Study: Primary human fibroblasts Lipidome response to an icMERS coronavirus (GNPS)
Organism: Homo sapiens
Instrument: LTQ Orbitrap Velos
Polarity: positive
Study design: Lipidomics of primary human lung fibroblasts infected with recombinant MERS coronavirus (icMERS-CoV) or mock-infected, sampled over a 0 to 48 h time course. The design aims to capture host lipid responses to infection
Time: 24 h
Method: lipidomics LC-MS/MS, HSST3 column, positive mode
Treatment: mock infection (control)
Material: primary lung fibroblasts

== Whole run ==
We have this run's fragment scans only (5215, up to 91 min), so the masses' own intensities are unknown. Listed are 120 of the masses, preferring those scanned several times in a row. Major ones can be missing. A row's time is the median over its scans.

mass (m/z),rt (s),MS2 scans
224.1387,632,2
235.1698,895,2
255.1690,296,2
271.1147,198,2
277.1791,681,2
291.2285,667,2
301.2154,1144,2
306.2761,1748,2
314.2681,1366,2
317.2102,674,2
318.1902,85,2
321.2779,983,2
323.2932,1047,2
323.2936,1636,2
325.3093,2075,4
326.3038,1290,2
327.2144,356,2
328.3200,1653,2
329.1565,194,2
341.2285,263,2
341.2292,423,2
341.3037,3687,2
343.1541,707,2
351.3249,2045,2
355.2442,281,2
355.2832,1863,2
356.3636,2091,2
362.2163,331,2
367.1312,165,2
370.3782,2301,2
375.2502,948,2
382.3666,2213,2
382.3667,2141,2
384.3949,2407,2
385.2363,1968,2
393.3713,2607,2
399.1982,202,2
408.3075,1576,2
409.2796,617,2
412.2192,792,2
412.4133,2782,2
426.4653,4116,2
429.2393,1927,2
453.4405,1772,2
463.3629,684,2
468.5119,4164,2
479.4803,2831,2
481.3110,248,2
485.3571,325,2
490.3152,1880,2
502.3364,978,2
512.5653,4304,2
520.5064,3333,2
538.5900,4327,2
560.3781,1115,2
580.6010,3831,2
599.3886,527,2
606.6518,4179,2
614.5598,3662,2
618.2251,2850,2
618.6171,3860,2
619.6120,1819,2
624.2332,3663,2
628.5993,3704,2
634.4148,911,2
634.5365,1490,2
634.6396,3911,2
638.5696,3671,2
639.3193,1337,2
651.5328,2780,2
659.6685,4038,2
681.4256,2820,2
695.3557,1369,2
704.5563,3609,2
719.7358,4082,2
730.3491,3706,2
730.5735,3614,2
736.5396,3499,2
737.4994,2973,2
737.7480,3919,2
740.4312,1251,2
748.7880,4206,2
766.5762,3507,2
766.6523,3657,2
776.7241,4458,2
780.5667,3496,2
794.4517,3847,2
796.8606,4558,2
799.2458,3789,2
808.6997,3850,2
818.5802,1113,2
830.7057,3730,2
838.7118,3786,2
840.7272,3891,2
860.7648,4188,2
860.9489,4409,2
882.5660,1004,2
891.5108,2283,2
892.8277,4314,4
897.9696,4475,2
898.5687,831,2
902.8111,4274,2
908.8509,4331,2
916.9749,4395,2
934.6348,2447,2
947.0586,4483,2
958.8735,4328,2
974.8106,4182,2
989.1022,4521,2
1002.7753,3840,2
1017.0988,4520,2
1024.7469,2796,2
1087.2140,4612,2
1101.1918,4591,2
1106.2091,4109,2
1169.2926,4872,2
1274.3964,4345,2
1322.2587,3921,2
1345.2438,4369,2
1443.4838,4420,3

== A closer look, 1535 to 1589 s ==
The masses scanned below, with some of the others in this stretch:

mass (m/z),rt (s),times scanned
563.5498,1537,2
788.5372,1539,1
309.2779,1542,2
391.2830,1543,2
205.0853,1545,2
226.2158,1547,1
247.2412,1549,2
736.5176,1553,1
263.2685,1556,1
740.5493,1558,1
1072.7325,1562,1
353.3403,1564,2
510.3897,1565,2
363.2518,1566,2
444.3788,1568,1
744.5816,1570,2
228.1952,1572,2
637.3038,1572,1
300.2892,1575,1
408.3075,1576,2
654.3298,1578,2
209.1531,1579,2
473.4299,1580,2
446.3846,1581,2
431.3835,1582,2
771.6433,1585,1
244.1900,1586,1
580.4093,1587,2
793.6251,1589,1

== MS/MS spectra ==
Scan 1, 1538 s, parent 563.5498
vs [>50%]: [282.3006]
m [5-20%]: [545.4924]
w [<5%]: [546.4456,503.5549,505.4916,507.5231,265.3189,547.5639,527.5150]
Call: Tentative composition C36H71N2O2+. This ion alone may not settle the call.

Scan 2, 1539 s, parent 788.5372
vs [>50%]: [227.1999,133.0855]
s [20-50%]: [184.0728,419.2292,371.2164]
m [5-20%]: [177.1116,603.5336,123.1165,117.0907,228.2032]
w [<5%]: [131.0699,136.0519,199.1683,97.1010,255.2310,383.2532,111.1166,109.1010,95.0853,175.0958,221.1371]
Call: Probably PS 36:2, C42H78NO10P, as [M+H]+. Estimated probability 0.78.
Peaks:
  m/z 117.0907 C6H13O2+
  m/z 123.1165 C9H15+
  m/z 131.0699 C6H11O3+
  m/z 184.0728 C5H15NO4P+
  m/z 227.1999 C14H27O2+
  m/z 419.2292 C23H33NO6+•
  m/z 603.5336 C39H71O4+

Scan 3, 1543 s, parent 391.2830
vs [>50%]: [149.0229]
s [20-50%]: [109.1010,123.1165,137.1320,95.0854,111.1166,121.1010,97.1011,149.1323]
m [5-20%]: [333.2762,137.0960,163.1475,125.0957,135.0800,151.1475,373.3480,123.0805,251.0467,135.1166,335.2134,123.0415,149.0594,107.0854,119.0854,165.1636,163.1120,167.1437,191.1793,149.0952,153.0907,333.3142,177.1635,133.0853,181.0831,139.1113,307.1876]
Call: Ion C24H39O4+, likely [M+H]+ of C24H38O4; structure open. Estimated probability 0.84.
Peaks:
  m/z 95.0854 C7H11+
  m/z 97.1011 C7H13+
  m/z 107.0854 C8H11+
  m/z 109.1010 C8H13+
  m/z 111.1166 C8H15+
  m/z 119.0854 C9H11+
  m/z 121.1010 C9H13+
  m/z 123.0805 C8H11O+
  m/z 123.1165 C9H15+
  m/z 125.0957 C8H13O+
  m/z 135.0800 C9H11O+
  m/z 135.1166 C10H15+
  m/z 137.0960 C9H13O+
  m/z 137.1320 C10H17+
  m/z 139.1113 C9H15O+
  m/z 149.0229 C8H5O3+
  m/z 149.0594 C9H9O2+
  m/z 149.0952 C10H13O+
  m/z 149.1323 C11H17+
  m/z 151.1475 C11H19+
  m/z 153.0907 C9H13O2+
  m/z 163.1120 C11H15O+
  m/z 163.1475 C12H19+
  m/z 165.1636 C12H21+
  m/z 177.1635 C13H21+
  m/z 191.1793 C14H23+

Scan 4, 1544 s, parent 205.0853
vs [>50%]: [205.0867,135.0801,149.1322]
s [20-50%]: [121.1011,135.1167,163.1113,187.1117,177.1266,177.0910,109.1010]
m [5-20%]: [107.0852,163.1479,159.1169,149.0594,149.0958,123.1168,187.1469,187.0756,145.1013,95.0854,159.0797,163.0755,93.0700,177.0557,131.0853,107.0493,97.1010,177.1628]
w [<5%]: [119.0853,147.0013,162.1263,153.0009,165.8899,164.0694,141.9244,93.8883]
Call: The ion is C12H13O3+.

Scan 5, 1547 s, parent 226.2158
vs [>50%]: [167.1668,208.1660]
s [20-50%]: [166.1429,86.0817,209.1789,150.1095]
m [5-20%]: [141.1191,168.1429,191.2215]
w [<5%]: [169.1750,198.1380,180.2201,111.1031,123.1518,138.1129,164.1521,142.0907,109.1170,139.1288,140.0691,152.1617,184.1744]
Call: Tentative composition C14H28NO+. Much of the strong signal is not assigned to this ion.

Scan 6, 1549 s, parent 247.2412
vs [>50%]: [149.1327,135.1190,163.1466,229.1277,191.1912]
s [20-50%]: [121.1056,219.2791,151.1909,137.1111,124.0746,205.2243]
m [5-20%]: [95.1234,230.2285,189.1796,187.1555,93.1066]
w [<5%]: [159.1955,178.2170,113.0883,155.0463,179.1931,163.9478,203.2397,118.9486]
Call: Tentative composition C18H31+. Much of the strong signal is not assigned to this ion.

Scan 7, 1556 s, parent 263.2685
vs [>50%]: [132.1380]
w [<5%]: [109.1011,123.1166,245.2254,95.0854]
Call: Tentative composition C14H35N2O2+. Estimated probability 0.74.
Peaks:
  m/z 109.1011 C8H13+
  m/z 132.1380 C7H18NO+

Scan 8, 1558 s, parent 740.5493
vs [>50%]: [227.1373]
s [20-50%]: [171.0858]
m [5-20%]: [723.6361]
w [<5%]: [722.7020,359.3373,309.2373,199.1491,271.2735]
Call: The ion is C38H78NO12+. This scan alone may not settle the call. Much of the strong signal is not assigned to this ion.

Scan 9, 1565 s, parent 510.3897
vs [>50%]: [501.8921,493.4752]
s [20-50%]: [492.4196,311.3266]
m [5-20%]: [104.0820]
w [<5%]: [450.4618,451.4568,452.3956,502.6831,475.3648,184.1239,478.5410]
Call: Tentative composition C26H57NO6P+. Much of the strong signal is not assigned to this ion.

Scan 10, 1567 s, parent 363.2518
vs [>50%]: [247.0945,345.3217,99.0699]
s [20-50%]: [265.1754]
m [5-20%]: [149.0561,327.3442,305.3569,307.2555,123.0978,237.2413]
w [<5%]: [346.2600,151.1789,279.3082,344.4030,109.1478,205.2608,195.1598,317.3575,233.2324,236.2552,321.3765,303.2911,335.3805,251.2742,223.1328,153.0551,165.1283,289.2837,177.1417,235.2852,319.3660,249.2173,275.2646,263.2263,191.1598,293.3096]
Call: The ion is C22H35O4+. This scan alone may not settle the call. Much of the strong signal is not assigned to this ion.

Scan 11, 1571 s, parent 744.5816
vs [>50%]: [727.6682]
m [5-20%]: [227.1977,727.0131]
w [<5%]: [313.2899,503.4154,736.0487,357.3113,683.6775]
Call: Tentative composition C38H82NO12+. This scan alone may not settle the call. Much of the strong signal is not assigned to this ion.

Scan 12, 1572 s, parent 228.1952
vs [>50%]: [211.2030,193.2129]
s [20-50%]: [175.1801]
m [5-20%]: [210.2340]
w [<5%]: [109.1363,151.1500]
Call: The ion is C13H26NO2+. This scan alone may not settle the call. Much of the strong signal is not assigned to this ion.

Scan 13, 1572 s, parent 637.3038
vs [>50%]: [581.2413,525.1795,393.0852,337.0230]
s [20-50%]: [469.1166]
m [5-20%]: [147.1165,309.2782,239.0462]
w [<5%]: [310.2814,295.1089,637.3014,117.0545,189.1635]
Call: Tentative composition C33H51O8P2+. Estimated probability 0.58.
Ranked candidates for C33H50O8P2 [M+H]+:
  CC(C)(C)c1ccc(OP2(=O)OCC3(CO2)COP(=O)(Oc2ccc(C(C)(C)C)cc2C(C)(C)C)OC3)c(C(C)(C)C)c1 (28%)
  none of these (72%)
Peaks:
  m/z 147.1165 C11H15+
  m/z 239.0462 C11H12O4P+
  m/z 295.1089 C15H20O4P+
  m/z 309.2782 C20H37O2+
  m/z 337.0230 C11H15O8P2+
  m/z 393.0852 C15H23O8P2+
  m/z 469.1166 C21H27O8P2+
  m/z 525.1795 C25H35O8P2+
  m/z 581.2413 C29H43O8P2+ (loss of C4H8)
  m/z 637.3014 C33H51O8P2+ precursor

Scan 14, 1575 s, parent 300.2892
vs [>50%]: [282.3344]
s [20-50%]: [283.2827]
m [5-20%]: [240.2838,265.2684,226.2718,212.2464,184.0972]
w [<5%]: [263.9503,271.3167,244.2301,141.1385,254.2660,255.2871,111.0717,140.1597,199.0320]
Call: Tentative composition C18H38NO2+. Much of the strong signal is not assigned to this ion.

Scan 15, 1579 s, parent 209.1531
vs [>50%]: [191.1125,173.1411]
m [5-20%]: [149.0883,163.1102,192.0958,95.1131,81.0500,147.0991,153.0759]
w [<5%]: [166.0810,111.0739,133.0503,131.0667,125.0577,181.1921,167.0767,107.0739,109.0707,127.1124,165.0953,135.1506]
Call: The ion is C13H21O2+. This scan alone may not settle the call. Much of the strong signal is not assigned to this ion.

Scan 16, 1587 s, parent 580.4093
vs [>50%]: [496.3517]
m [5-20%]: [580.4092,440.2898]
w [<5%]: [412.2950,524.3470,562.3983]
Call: Tentative composition C35H54N3O4+. Estimated probability 0.64.
Peaks:
  m/z 440.2898 C26H38N3O3+
  m/z 496.3517 C30H46N3O3+ (loss of C5H8O)
  m/z 580.4092 C35H54N3O4+ precursor

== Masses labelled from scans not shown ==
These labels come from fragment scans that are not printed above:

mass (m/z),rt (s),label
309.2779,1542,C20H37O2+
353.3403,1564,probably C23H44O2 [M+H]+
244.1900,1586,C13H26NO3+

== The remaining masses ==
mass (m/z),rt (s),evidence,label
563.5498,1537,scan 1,tentatively C36H71N2O2+
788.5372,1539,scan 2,"likely PS 36:2, C42H78NO10P [M+H]+"
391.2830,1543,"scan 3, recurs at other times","probably C24H38O4 [M+H]+ (perhaps background, or a peak's tail)"
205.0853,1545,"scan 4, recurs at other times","probably C12H13O3+ (perhaps background, or a peak's tail)"
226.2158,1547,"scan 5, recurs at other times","tentatively C14H28NO+ (the spectrum may be mixed) (perhaps background, or a peak's tail)"
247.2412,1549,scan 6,tentatively C18H31+ (the spectrum may be mixed)
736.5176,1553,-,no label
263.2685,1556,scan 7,tentatively C14H35N2O2+
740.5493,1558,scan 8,probably C38H78NO12+ (the spectrum may be mixed)
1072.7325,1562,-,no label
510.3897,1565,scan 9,tentatively C26H57NO6P+ (the spectrum may be mixed)
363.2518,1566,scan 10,probably C22H35O4+ (the spectrum may be mixed)
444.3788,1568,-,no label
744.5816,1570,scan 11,tentatively C38H82NO12+ (the spectrum may be mixed)
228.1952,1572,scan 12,probably C13H26NO2+ (the spectrum may be mixed)
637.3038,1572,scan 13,tentatively C33H51O8P2+
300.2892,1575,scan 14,tentatively C18H38NO2+ (the spectrum may be mixed)
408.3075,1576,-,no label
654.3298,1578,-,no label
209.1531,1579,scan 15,probably C13H21O2+ (the spectrum may be mixed)
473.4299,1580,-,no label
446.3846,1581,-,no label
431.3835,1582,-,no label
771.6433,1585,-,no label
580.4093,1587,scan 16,tentatively C35H54N3O4+
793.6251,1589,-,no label